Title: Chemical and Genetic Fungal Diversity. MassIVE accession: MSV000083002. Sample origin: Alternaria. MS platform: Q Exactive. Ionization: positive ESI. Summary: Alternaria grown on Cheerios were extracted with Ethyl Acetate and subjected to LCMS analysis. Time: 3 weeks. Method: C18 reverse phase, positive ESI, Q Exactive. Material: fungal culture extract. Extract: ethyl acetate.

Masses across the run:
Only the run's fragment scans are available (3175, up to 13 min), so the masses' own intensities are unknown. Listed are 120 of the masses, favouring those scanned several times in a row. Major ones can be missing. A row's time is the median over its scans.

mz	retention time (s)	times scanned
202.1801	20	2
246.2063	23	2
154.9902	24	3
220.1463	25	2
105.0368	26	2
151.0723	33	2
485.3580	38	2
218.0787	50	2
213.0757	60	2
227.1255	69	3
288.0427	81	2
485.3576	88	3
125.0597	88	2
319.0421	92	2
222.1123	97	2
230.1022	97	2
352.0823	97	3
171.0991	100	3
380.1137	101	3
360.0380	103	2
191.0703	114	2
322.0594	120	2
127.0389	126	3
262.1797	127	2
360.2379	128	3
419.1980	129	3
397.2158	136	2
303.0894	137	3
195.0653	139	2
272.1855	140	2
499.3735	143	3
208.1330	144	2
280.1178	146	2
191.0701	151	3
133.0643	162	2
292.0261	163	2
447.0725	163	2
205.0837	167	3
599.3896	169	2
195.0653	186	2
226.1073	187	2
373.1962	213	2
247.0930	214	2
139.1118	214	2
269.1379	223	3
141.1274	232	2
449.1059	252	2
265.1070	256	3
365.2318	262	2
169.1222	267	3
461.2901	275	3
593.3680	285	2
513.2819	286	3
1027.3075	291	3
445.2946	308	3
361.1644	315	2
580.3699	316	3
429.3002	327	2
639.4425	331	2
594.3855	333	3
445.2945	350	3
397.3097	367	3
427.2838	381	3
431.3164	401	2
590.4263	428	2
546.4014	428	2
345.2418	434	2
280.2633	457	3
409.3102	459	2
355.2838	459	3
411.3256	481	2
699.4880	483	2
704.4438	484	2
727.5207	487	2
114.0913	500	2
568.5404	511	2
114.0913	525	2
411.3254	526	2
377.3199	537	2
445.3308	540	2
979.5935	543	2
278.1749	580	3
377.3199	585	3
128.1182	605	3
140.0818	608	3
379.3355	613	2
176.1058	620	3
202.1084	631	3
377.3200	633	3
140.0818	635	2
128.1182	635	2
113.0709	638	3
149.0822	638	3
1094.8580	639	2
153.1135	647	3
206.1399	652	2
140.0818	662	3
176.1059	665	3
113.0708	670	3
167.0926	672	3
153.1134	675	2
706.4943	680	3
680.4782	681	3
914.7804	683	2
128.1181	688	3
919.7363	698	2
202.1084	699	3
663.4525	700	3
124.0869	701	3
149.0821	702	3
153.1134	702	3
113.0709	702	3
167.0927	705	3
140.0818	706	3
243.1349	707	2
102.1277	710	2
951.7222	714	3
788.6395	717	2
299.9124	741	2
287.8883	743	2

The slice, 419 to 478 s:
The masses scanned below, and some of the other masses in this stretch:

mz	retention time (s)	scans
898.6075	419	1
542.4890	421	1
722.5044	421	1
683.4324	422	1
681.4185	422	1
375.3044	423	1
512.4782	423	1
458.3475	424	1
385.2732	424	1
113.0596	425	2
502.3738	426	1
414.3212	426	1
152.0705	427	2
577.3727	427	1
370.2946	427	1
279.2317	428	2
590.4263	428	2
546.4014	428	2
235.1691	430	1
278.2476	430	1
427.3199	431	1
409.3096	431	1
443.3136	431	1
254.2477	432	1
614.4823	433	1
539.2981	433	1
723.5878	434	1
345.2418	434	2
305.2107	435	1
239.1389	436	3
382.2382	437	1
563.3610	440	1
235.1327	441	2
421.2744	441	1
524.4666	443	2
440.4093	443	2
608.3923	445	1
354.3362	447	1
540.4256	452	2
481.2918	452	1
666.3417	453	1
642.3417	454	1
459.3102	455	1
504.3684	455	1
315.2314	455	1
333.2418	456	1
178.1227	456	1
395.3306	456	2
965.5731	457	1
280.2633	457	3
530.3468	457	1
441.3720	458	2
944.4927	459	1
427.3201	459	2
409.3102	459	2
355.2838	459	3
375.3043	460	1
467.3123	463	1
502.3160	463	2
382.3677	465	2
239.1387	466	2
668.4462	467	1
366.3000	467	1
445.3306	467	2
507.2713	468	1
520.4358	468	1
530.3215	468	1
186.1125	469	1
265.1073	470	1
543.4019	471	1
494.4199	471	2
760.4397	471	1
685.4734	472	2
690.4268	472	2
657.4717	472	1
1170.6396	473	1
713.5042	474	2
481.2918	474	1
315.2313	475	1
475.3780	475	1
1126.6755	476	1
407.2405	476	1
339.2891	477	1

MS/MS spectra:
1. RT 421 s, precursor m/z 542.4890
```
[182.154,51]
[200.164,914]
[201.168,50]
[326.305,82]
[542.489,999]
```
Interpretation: Best ion formula, uncertain: C31H64N3O4+.
Annotated peaks: 542.489 = precursor; 326.305 = C20H40NO2+; 200.164 = C11H22NO2+; 182.154 = C11H20NO+

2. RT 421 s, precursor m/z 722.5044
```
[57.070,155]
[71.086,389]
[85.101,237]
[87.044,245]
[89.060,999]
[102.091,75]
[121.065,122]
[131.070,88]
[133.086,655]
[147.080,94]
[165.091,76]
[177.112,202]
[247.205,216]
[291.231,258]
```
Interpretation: [M+NH4]+ of C37H68O12; a weak lead is CCCCCCCCCc1ccc(OCCOCCOCCOCCOCCOCCOCCOCCOCCOCCOCCO)cc1 or something close to it. Likely class: Phenol ethers.
Possible structures for C37H68O12 [M+NH4]+ (probability): CCCCCCCCCc1ccc(OCCOCCOCCOCCOCCOCCOCCOCCOCCOCCOCCO)cc1 (37%); CCCCCCC(C)(C)c1ccc(OCCOCCOCCOCCOCCOCCOCCOCCOCCOCCOCCO)cc1 (11%); CCC(C)CCC(CC)c1ccc(OCCOCCOCCOCCOCCOCCOCCOCCOCCOCCOCCO)cc1 (6%); other (46%)
Annotated peaks: 291.231 = C19H31O2+; 247.205 = C17H27O+; 177.112 = C8H17O4+; 165.091 = C10H13O2+; 147.080 = C10H11O+; 133.086 = C6H13O3+; 131.070 = C6H11O3+; 121.065 = C8H9O+; 89.060 = C4H9O2+; 87.044 = C4H7O2+; 85.101 = C6H13+; 71.086 = C5H11+; 57.070 = C4H9+

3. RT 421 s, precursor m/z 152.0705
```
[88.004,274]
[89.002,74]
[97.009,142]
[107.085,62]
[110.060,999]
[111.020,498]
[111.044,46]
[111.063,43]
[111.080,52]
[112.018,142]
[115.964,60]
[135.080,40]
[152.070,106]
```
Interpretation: Likely formula C8H9NO2 ([M+H]+, ion C8H10NO2+).

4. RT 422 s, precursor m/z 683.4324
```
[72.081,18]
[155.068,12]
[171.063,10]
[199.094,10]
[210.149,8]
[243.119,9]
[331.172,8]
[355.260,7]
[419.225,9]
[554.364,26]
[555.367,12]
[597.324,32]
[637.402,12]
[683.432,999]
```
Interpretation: Fragments with one fitting formula: 72.081 C4H10N+.

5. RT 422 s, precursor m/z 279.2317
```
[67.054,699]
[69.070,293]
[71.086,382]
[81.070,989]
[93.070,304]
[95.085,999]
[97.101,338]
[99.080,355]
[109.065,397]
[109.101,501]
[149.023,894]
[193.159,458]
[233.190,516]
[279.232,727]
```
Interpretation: A weak lead: FA 18:2;O, C18H32O3, [M+H-H2O]+.
Annotated peaks: 279.232 = precursor; 233.190 = C16H25O+ (loss of C2H6O); 193.159 = C13H21O+ (loss of C5H10O); 109.101 = C8H13+ (loss of C10H18O2); 109.065 = C7H9O+ (loss of C11H22O); 99.080 = C6H11O+ (loss of C12H20O); 97.101 = C7H13+ (loss of C11H18O2); 95.085 = C7H11+ (loss of C11H20O2); 93.070 = C7H9+ (loss of C11H22O2); 81.070 = C6H9+ (loss of C12H22O2); 71.086 = C5H11+; 69.070 = C5H9+; 67.054 = C5H7+

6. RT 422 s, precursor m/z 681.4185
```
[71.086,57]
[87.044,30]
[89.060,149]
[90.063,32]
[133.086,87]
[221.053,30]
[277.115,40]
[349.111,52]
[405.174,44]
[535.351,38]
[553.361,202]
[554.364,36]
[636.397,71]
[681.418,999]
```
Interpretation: Likely formula C36H58N4O7 ([M+Na]+, ion C36H58N4NaO7+).
Possible structures for C36H58N4O7 [M+Na]+ (probability): Fusaristatin A, C=C1NC(=O)C(C)C(CCC(C)C(=O)C=CC(C)=CCCC(C)CCCCCC)OC(=O)C(CCC(N)=O)NC(=O)C(C)CNC1=O (50%); other (50%)
Annotated peaks: 681.418 = precursor; 636.397 = C35H55N3NaO6+ (loss of CH3NO); 553.361 = C31H50N2NaO5+ (loss of C5H8N2O2); 405.174 = C17H26N4NaO6+; 349.111 = C13H18N4NaO6+; 277.115 = C12H18N2NaO4+; 221.053 = C8H10N2NaO4+; 87.044 = C4H7O2+; 71.086 = C5H11+

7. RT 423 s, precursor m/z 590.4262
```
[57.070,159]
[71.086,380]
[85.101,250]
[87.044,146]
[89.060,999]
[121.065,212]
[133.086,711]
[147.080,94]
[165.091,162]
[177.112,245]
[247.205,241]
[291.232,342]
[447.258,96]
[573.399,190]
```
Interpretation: [M+NH4]+ of C31H56O9; a weak lead is CCCCCCCCCc1ccc(OCCOCCOCCOCCOCCOCCOCCOCCO)cc1 or something close to it. Likely class: Phenol ethers.
Possible structures for C31H56O9 [M+NH4]+ (probability): CCCCCCCCCc1ccc(OCCOCCOCCOCCOCCOCCOCCOCCO)cc1 (30%); CCCCCCC(C)(C)c1ccc(OCCOCCOCCOCCOCCOCCOCCOCCO)cc1 (20%); other (50%)
Annotated peaks: 573.399 = C31H57O9+ (loss of NH3); 447.258 = C22H39O9+ (loss of C9H21N); 291.232 = C19H31O2+; 247.205 = C17H27O+; 165.091 = C10H13O2+; 147.080 = C10H11O+; 121.065 = C8H9O+; 87.044 = C4H7O2+; 85.101 = C6H13+; 71.086 = C5H11+; 57.070 = C4H9+

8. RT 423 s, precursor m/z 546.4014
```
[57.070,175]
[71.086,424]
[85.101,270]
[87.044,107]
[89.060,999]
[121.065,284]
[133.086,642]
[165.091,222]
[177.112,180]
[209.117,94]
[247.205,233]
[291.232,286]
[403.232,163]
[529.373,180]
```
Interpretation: [M+NH4]+ of C29H52O8; a weak lead is CCCCCCCCCc1ccc(OCCOCCOCCOCCOCCOCCOCCO)cc1 or something close to it.
Possible structures for C29H52O8 [M+NH4]+ (probability): CCCCCCCCCc1ccc(OCCOCCOCCOCCOCCOCCOCCO)cc1 (22%); CCCCCCC(C)(C)c1ccc(OCCOCCOCCOCCOCCOCCOCCO)cc1 (18%); other (60%)
Annotated peaks: 529.373 = C29H53O8+ (loss of NH3); 403.232 = C20H35O8+ (loss of C9H21N); 291.232 = C19H31O2+; 247.205 = C17H27O+; 209.117 = C12H17O3+; 165.091 = C10H13O2+; 121.065 = C8H9O+; 87.044 = C4H7O2+; 85.101 = C6H13+; 71.086 = C5H11+; 57.070 = C4H9+

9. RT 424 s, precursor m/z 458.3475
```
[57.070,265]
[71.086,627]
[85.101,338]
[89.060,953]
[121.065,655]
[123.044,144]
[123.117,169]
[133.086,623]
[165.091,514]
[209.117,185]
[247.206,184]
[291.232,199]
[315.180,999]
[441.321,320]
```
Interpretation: Likely formula C25H44O6 ([M+NH4]+, ion C25H48NO6+). Likely class: Benzene and substituted derivatives.
Possible structures for C25H44O6 [M+NH4]+ (probability): CCCCCCC(C)(C)c1ccc(OCCOCCOCCOCCOCCO)cc1 (28%); CCCCCCCCCc1ccc(OCCOCCOCCOCCOCCO)cc1 (14%); other (58%)
Annotated peaks: 441.321 = C25H45O6+ (loss of NH3); 315.180 = C16H27O6+ (loss of C9H21N); 247.206 = C17H27O+; 209.117 = C12H17O3+; 165.091 = C10H13O2+; 123.117 = C9H15+; 123.044 = C7H7O2+; 121.065 = C8H9O+; 85.101 = C6H13+; 71.086 = C5H11+; 57.070 = C4H9+

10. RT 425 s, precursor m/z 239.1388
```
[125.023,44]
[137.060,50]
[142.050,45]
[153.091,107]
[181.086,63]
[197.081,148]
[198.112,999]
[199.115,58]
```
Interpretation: Best ion formula, uncertain: C12H19N2O3+.
Annotated peaks: 198.112 = C10H16NO3+ (loss of C2H3N); 181.086 = C10H13O3+ (loss of C2H6N2); 153.091 = C9H13O2+ (loss of C3H6N2O); 142.050 = C6H8NO3+ (loss of C6H11N); 137.060 = C8H9O2+ (loss of C4H10N2O); 125.023 = C6H5O3+ (loss of C6H14N2)

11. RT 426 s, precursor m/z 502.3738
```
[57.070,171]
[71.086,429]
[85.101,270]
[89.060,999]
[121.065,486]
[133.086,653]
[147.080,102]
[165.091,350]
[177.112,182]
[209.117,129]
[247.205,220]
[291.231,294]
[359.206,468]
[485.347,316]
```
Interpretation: Likely formula C27H48O7 ([M+NH4]+, ion C27H52NO7+).
Possible structures for C27H48O7 [M+NH4]+ (probability): CCCCCCC(C)(C)c1ccc(OCCOCCOCCOCCOCCOCCO)cc1 (21%); CCCCCCCCCc1ccc(OCCOCCOCCOCCOCCOCCO)cc1 (14%); other (65%)
Annotated peaks: 485.347 = C27H49O7+ (loss of NH3); 359.206 = C18H31O7+ (loss of C9H21N); 247.205 = C17H27O+; 209.117 = C12H17O3+; 165.091 = C10H13O2+; 147.080 = C10H11O+; 121.065 = C8H9O+; 85.101 = C6H13+; 71.086 = C5H11+; 57.070 = C4H9+

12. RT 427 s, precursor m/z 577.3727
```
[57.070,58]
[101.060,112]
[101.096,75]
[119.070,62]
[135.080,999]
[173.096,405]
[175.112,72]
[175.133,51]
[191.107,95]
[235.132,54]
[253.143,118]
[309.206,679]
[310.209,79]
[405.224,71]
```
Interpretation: Likely formula C33H52O8 ([M+H]+, ion C33H53O8+).
Possible structures for C33H52O8 [M+H]+ (probability): CCCCOCCOCC(O)COc1ccc(C(C)(C)c2ccc(OCC(O)COCCOCCCC)cc2)cc1 (in silico) (17%); other (83%)
Annotated peaks: 309.206 = C18H29O4+; 253.143 = C14H21O4+; 235.132 = C14H19O3+; 191.107 = C12H15O2+; 175.133 = C9H19O3+; 175.112 = C12H15O+; 173.096 = C12H13O+; 135.080 = C9H11O+; 119.070 = C5H11O3+; 101.096 = C6H13O+; 101.060 = C5H9O2+; 57.070 = C4H9+

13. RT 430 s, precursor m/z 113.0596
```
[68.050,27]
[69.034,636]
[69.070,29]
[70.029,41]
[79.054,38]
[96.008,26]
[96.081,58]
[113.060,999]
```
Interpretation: [M+H-H2O]+ of C6H10O3; best candidate, uncertain: (Hydroxyethyl)methacrylate, C=C(C)C(=O)OCCO.
Possible structures for C6H10O3 [M+H-H2O]+ (probability): (Hydroxyethyl)methacrylate, C=C(C)C(=O)OCCO (67%); other (33%)
Annotated peaks: 113.060 = precursor; 69.070 = C5H9+ (loss of CO2); 69.034 = C4H5O+ (loss of C2H4O)

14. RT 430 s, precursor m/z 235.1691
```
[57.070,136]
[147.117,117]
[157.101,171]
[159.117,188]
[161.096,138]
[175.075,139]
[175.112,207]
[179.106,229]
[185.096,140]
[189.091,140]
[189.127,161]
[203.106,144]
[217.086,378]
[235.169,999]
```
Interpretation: Likely formula C15H22O2 ([M+H]+, ion C15H23O2+).
Possible structures for C15H22O2 [M+H]+ (probability): 3,5-Ditert-butyl-4-hydroxybenzaldehyde, CC(C)(C)c1cc(C=O)cc(C(C)(C)C)c1O (36%); 3,5-Di-tert-butylsalicylaldehyde, CC(C)(C)c1cc(C=O)c(O)c(C(C)(C)C)c1 (19%); 3,5-Di-tert-butylbenzoic acid, CC(C)(C)c1cc(C(=O)O)cc(C(C)(C)C)c1 (4%); other (41%)
Annotated peaks: 235.169 = precursor; 189.127 = C13H17O+ (loss of C2H6O); 179.106 = C11H15O2+ (loss of C4H8); 175.112 = C12H15O+ (loss of C3H8O); 161.096 = C11H13O+ (loss of C4H10O); 159.117 = C12H15+ (loss of C3H8O2); 157.101 = C12H13+; 147.117 = C11H15+ (loss of C4H8O2); 57.070 = C4H9+ (loss of C11H14O2)

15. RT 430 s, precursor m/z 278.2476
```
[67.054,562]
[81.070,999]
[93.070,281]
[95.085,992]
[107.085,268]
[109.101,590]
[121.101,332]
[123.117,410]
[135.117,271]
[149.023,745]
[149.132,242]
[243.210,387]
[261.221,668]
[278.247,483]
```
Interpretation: Best ion formula, uncertain: C18H32NO+.
Annotated peaks: 278.247 = precursor; 261.221 = C18H29O+ (loss of NH3); 243.210 = C18H27+ (loss of H2O + NH3); 149.132 = C11H17+ (loss of C7H15NO); 135.117 = C10H15+ (loss of C8H17NO); 123.117 = C9H15+ (loss of C9H17NO); 121.101 = C9H13+ (loss of C9H19NO); 109.101 = C8H13+ (loss of C10H19NO); 107.085 = C8H11+ (loss of C10H21NO); 95.085 = C7H11+ (loss of C11H21NO); 93.070 = C7H9+ (loss of C11H23NO); 81.070 = C6H9+ (loss of C12H23NO); 67.054 = C5H7+

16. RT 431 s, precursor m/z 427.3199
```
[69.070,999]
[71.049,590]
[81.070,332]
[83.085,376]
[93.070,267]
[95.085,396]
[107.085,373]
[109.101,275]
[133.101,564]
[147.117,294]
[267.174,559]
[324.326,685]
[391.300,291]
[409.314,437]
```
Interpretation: Fragments with one fitting formula: 147.117 C11H15+, 133.101 C10H13+, 109.101 C8H13+, 107.085 C8H11+, 95.085 C7H11+, 93.070 C7H9+, 83.085 C6H11+, 81.070 C6H9+, 71.049 C4H7O+, 69.070 C5H9+.

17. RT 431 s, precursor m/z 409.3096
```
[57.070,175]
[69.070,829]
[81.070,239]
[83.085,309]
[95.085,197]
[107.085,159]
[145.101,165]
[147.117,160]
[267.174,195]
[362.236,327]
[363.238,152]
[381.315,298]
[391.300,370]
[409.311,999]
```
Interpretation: Best ion formula, uncertain: C28H41O2+.
Annotated peaks: 409.311 = precursor; 391.300 = C28H39O+ (loss of H2O); 381.315 = C27H41O+ (loss of CO); 267.174 = C19H23O+ (loss of C9H18O); 147.117 = C11H15+; 145.101 = C11H13+; 107.085 = C8H11+; 95.085 = C7H11+; 83.085 = C6H11+; 81.070 = C6H9+; 69.070 = C5H9+; 57.070 = C4H9+

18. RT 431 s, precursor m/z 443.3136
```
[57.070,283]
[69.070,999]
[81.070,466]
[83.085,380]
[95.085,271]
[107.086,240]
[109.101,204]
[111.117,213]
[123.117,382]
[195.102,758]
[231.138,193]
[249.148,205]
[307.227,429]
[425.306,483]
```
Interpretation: Best ion formula, uncertain: C28H43O4+. A better scan would help confirm this.
Annotated peaks: 425.306 = C28H41O3+ (loss of H2O); 307.227 = C19H31O3+ (loss of C9H12O); 249.148 = C15H21O3+ (loss of C13H22O); 231.138 = C15H19O2+; 195.102 = C11H15O3+; 123.117 = C9H15+; 111.117 = C8H15+; 109.101 = C8H13+; 107.086 = C8H11+; 95.085 = C7H11+; 83.085 = C6H11+; 81.070 = C6H9+; 69.070 = C5H9+; 57.070 = C4H9+

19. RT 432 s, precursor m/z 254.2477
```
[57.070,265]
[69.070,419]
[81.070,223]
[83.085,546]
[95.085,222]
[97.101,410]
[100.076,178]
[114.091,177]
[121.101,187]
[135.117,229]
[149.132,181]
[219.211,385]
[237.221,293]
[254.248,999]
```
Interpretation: Likely formula C16H31NO ([M+H]+, ion C16H32NO+). Likely class: Fatty Acyls.
Annotated peaks: 254.248 = precursor; 237.221 = C16H29O+ (loss of NH3); 219.211 = C16H27+ (loss of H2O + NH3); 135.117 = C10H15+; 121.101 = C9H13+; 114.091 = C6H12NO+ (loss of C10H20); 100.076 = C5H10NO+ (loss of C11H22); 97.101 = C7H13+ (loss of C9H19NO); 95.085 = C7H11+ (loss of C9H21NO); 83.085 = C6H11+ (loss of C10H21NO); 81.070 = C6H9+ (loss of C10H23NO); 69.070 = C5H9+ (loss of C11H23NO); 57.070 = C4H9+ (loss of C12H23NO)

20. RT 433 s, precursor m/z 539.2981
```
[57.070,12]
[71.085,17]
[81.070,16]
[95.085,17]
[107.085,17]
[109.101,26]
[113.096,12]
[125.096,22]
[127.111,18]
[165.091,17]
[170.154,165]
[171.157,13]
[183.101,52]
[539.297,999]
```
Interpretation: Fragments with one fitting formula: 170.154 C10H20NO+, 165.091 C10H13O2+, 127.111 C8H15O+, 125.096 C8H13O+, 113.096 C7H13O+, 109.101 C8H13+, 107.085 C8H11+, 95.085 C7H11+, 81.070 C6H9+, 71.085 C5H11+, 57.070 C4H9+.

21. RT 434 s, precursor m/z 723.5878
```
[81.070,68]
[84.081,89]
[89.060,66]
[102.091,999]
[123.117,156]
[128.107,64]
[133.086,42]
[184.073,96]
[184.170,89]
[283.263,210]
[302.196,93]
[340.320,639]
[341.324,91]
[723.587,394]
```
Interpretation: Best ion formula, uncertain: C42H79N2O7+. A better scan would help confirm this.
Annotated peaks: 723.587 = precursor; 340.320 = C21H42NO2+; 302.196 = C15H28NO5+; 283.263 = C18H35O2+; 184.170 = C11H22NO+; 128.107 = C7H14NO+; 123.117 = C9H15+; 102.091 = C5H12NO+; 84.081 = C5H10N+; 81.070 = C6H9+

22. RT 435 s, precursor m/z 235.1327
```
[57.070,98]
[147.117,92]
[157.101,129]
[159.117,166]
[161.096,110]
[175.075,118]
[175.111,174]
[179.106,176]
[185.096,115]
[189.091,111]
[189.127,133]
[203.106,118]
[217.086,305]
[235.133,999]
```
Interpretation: Likely formula C14H18O3 ([M+H]+, ion C14H19O3+). Likely class: Pyrans.
Possible structures for C14H18O3 [M+H]+ (probability): Phomenin B, CC=C(C)C=C(C)c1cc(OC)c(C)c(=O)o1 (28%); CC=C(C)C=C(C)c1oc(=O)cc(OC)c1C (14%); CCC=C(C)C=Cc1cc(OC)c(C)c(=O)o1 (4%); other (54%)
Annotated peaks: 235.133 = precursor; 203.106 = C13H15O2+ (loss of CH4O); 189.127 = C13H17O+ (loss of CH2O2); 189.091 = C12H13O2+ (loss of C2H6O); 185.096 = C13H13O+; 179.106 = C11H15O2+ (loss of C3H4O); 175.111 = C12H15O+ (loss of C2H4O2); 175.075 = C11H11O2+ (loss of C3H8O); 161.096 = C11H13O+ (loss of C3H6O2); 159.117 = C12H15+ (loss of C2H4O3); 157.101 = C12H13+ (loss of C2H6O3); 147.117 = C11H15+ (loss of C3H4O3); 57.070 = C4H9+ (loss of C10H10O3)

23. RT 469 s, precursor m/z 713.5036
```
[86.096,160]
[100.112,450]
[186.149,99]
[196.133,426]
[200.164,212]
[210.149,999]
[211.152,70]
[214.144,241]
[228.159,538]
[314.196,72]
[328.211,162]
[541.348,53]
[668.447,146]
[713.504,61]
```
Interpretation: Precursor loses C2H7N to 668.447. Fragments with one fitting formula: 100.112 C6H14N+, 86.096 C5H12N+.

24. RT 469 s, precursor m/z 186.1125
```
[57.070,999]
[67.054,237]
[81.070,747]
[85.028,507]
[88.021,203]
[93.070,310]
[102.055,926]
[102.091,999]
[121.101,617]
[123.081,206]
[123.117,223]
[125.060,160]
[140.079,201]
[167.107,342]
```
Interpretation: Likely formula C9H15NO3 ([M+H]+, ion C9H16NO3+).
Possible structures for C9H15NO3 [M+H]+ (probability): CC(=O)CC(=O)NC(=O)CC(C)C (in silico) (7%); 2-methyl-N-(3-oxobutanoyl)butanamide, CCC(C)C(=O)NC(=O)CC(C)=O (6%); N-(3-oxobutanoyl)pentanamide, CCCCC(=O)NC(=O)CC(C)=O (4%); other (83%)
Annotated peaks: 125.060 = C7H9O2+ (loss of C2H7NO); 123.081 = C8H11O+ (loss of CH5NO2); 102.091 = C5H12NO+ (loss of C4H4O2); 102.055 = C4H8NO2+ (loss of C5H8O); 93.070 = C7H9+ (loss of C2H7NO3); 85.028 = C4H5O2+ (loss of C5H11NO); 81.070 = C6H9+ (loss of C3H7NO3); 67.054 = C5H7+ (loss of C4H9NO3); 57.070 = C4H9+ (loss of C5H7NO3)

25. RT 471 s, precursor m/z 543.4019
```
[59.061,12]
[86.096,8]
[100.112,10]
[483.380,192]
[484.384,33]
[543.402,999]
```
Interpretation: Best ion formula, uncertain: C32H56NaO5+. A better scan would help confirm this.
Annotated peaks: 543.402 = precursor; 483.380 = C30H52NaO3+ (loss of C2H4O2)

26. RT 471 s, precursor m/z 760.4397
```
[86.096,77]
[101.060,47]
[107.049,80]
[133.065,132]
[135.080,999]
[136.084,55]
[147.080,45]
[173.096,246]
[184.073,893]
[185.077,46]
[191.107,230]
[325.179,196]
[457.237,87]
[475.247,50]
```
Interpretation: Fragments with one fitting formula: 135.080 C9H11O+, 107.049 C7H7O+, 86.096 C5H12N+.

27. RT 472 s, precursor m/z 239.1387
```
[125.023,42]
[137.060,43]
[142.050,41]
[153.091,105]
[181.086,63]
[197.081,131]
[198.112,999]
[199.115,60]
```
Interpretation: Best ion formula, uncertain: C12H19N2O3+.
Annotated peaks: 198.112 = C10H16NO3+ (loss of C2H3N); 181.086 = C10H13O3+ (loss of C2H6N2); 153.091 = C9H13O2+ (loss of C3H6N2O); 142.050 = C6H8NO3+ (loss of C6H11N); 137.060 = C8H9O2+ (loss of C4H10N2O); 125.023 = C6H5O3+ (loss of C6H14N2)

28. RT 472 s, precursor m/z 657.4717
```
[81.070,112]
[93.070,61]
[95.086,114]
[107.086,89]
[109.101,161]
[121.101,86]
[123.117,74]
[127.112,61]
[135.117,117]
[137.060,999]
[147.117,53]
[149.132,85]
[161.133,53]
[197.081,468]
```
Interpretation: Ranked ion formulas (unconfirmed): C40H65O7+ 0.88. Top candidate: [M+H]+ of C40H64O7. Assuming C40H65O7+: fragment formulas: 197.081 C10H13O4+, 161.133 C12H17+, 149.132 C11H17+, 147.117 C11H15+, 137.060 C8H9O2+, 135.117 C10H15+, 127.112 C8H15O+, 123.117 C9H15+, 121.101 C9H13+, 109.101 C8H13+, 107.086 C8H11+, 95.086 C7H11+, 93.070 C7H9+, 81.070 C6H9+.

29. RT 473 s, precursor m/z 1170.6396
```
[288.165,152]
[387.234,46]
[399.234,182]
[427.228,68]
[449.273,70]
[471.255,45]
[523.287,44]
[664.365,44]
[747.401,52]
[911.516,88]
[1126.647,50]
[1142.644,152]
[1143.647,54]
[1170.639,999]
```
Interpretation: Precursor loses CO to 1142.644.

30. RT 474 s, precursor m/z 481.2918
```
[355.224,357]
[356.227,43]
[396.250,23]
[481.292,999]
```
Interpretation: Likely formula C28H42O5 ([M+Na]+, ion C28H42NaO5+). Likely class: Prenol lipids.
Annotated peaks: 481.292 = precursor; 355.224 = C21H32NaO3+ (loss of C7H10O2)

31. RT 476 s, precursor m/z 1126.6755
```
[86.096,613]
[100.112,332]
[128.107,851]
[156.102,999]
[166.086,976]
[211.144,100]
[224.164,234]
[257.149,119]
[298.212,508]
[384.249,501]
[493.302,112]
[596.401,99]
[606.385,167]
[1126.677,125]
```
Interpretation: [M+H]+ of C57H91N9O14; a weak lead is SDZ 90-215, CCC(C)C1C(=O)N(C)C(C(C)CC)C(=O)NCC(=O)N(C)C(C(C)C)C(=O)NC(Cc2ccc(OC)cc2)C(=O)OC(C)C(=O)N2CCCCC2C(=O)N(C)C(C(C)C)C(=O)NC(C(C)C)C(=O)N(C)C(CC(=O)O)C(=O)N1C or something close to it. Likely class: Peptidomimetics.
Possible structures for C57H91N9O14 [M+H]+ (probability): SDZ 90-215, CCC(C)C1C(=O)N(C)C(C(C)CC)C(=O)NCC(=O)N(C)C(C(C)C)C(=O)NC(Cc2ccc(OC)cc2)C(=O)OC(C)C(=O)N2CCCCC2C(=O)N(C)C(C(C)C)C(=O)NC(C(C)C)C(=O)N(C)C(CC(=O)O)C(=O)N1C (39%); other (61%)
Annotated peaks: 1126.677 = precursor; 384.249 = C19H34N3O5+; 298.212 = C15H28N3O3+; 257.149 = C12H21N2O4+; 224.164 = C13H22NO2+; 211.144 = C11H19N2O2+; 166.086 = C9H12NO2+; 156.102 = C8H14NO2+; 128.107 = C7H14NO+; 100.112 = C6H14N+; 86.096 = C5H12N+

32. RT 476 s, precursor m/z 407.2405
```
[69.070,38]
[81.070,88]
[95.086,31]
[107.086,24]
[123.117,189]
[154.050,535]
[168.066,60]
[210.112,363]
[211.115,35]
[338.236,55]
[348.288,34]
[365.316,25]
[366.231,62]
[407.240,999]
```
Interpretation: Fragments with one fitting formula: 168.066 C8H10NO3+, 154.050 C7H8NO3+, 123.117 C9H15+, 95.086 C7H11+, 81.070 C6H9+, 69.070 C5H9+.

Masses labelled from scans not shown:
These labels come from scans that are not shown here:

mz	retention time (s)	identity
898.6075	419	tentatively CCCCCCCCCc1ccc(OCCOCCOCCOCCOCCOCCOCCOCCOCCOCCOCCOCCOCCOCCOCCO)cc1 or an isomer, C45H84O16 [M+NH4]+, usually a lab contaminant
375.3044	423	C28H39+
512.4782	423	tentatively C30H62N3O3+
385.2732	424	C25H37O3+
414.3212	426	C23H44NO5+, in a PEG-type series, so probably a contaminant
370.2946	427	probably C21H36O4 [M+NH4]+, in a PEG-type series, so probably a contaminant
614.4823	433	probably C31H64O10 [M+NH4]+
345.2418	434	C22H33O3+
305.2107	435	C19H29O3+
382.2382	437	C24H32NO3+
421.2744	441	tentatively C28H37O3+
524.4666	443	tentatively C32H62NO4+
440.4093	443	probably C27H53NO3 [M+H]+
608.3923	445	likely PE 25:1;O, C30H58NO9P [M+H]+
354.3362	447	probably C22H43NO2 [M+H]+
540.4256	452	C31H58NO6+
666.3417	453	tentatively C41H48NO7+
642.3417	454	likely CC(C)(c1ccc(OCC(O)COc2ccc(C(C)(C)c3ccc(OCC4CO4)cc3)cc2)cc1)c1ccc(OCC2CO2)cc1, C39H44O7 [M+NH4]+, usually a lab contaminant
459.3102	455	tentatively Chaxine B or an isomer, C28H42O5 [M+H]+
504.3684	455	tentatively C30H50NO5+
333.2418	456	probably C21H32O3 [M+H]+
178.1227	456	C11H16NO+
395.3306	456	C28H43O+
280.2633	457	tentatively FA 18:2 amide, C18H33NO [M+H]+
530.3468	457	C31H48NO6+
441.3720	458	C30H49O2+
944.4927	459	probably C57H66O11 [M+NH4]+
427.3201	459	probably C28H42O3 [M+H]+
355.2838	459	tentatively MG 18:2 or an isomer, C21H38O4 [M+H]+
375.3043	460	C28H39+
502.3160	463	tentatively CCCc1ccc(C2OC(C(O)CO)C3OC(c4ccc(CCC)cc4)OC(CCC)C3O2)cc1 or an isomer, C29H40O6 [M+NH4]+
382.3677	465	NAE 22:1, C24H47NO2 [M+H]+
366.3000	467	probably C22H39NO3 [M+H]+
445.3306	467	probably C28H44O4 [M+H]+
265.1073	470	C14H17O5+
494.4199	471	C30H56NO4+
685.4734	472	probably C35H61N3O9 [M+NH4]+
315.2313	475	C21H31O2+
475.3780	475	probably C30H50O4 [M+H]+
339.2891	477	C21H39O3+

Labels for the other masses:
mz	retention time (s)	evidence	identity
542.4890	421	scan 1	tentatively C31H64N3O4+
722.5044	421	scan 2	tentatively CCCCCCCCCc1ccc(OCCOCCOCCOCCOCCOCCOCCOCCOCCOCCOCCO)cc1 or an isomer, C37H68O12 [M+NH4]+, usually a lab contaminant
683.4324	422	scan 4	unassigned
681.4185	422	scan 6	probably C36H58N4O7 [M+Na]+
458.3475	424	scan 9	probably C25H44O6 [M+NH4]+, in a PEG-type series, so probably a contaminant
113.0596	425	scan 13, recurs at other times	tentatively (Hydroxyethyl)methacrylate, C6H10O3 [M+H-H2O]+, usually a lab contaminant (perhaps background, or a peak's tail)
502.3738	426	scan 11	probably C27H48O7 [M+NH4]+, in a PEG-type series, so probably a contaminant
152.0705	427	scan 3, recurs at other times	probably C8H9NO2 [M+H]+ (perhaps background, or a peak's tail)
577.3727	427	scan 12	probably C33H52O8 [M+H]+
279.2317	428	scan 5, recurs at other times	tentatively FA 18:2;O, C18H32O3 [M+H-H2O]+ (perhaps background, or a peak's tail)
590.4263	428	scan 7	tentatively CCCCCCCCCc1ccc(OCCOCCOCCOCCOCCOCCOCCOCCO)cc1 or an isomer, C31H56O9 [M+NH4]+, usually a lab contaminant
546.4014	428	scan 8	tentatively CCCCCCCCCc1ccc(OCCOCCOCCOCCOCCOCCOCCO)cc1 or an isomer, C29H52O8 [M+NH4]+, usually a lab contaminant
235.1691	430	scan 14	probably C15H22O2 [M+H]+
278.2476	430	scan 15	tentatively C18H32NO+
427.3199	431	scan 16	unassigned
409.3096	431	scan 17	tentatively C28H41O2+
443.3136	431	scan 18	tentatively C28H43O4+
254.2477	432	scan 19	probably C16H31NO [M+H]+
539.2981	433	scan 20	unassigned
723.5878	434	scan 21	tentatively C42H79N2O7+
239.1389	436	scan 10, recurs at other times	tentatively C12H19N2O3+ (perhaps background, or a peak's tail)
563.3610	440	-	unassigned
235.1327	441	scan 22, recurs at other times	probably C14H18O3 [M+H]+ (perhaps background, or a peak's tail)
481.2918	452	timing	probably [M+Na]+ of the molecule that gives 459.3102 (tentatively Chaxine B or an isomer)
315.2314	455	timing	probably [M+H-H2O]+ of the molecule that gives 333.2418 (C21H32O3)
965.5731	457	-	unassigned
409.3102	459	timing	probably [M+H-H2O]+ of the molecule that gives 427.3201 (C28H42O3)
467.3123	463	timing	probably [M+Na]+ of the molecule that gives 445.3306 (C28H44O4)
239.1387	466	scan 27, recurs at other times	tentatively C12H19N2O3+ (perhaps background, or a peak's tail)
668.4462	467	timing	probably [M+H]+ of the molecule that gives 685.4734 (C35H61N3O9)
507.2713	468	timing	probably [M+Na]+ of the molecule that gives 502.3160 (C29H40O6)
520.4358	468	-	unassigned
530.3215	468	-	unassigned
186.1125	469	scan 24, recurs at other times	probably C9H15NO3 [M+H]+ (perhaps background, or a peak's tail)
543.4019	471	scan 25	tentatively C32H56NaO5+
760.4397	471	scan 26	unassigned
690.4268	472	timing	probably [M+Na]+ of the molecule that gives 685.4734 (C35H61N3O9)
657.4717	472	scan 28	unassigned
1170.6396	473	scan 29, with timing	probably [M+2Na-H]+ of the molecule that gives 1126.6755 (tentatively SDZ 90-215 or an isomer)
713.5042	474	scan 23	unassigned
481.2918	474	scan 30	probably C28H42O5 [M+Na]+
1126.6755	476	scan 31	tentatively SDZ 90-215 or an isomer, C57H91N9O14 [M+H]+
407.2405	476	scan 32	unassigned

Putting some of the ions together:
- At 455 s, 2 masses probably come from one molecule, tentatively Chaxine B or an isomer (C28H42O5): 459.3102 [M+H]+ and 481.2918 [M+Na]+.
- At 456 s, 2 masses probably come from one molecule, C21H32O3: 333.2418 [M+H]+ and 315.2314 [M+H-H2O]+.
- At 459 s, 2 masses probably come from one molecule, C28H42O3: 427.3201 [M+H]+ and 409.3102 [M+H-H2O]+.
- At 463 s, 2 masses probably come from one molecule, tentatively CCCc1ccc(C2OC(C(O)CO)C3OC(c4ccc(CCC)cc4)OC(CCC)C3O2)cc1 or an isomer (C29H40O6): 502.3160 [M+NH4]+ and 507.2713 [M+Na]+.
- At 467 s, 2 masses probably come from one molecule, C28H44O4: 445.3306 [M+H]+ and 467.3123 [M+Na]+.
- At 472 s, 3 masses probably come from one molecule, C35H61N3O9: 685.4734 [M+NH4]+, 668.4462 [M+H]+ and 690.4268 [M+Na]+.
- At 476 s, 2 masses probably come from one molecule, tentatively SDZ 90-215 or an isomer (C57H91N9O14): 1126.6755 [M+H]+ and 1170.6396 [M+2Na-H]+.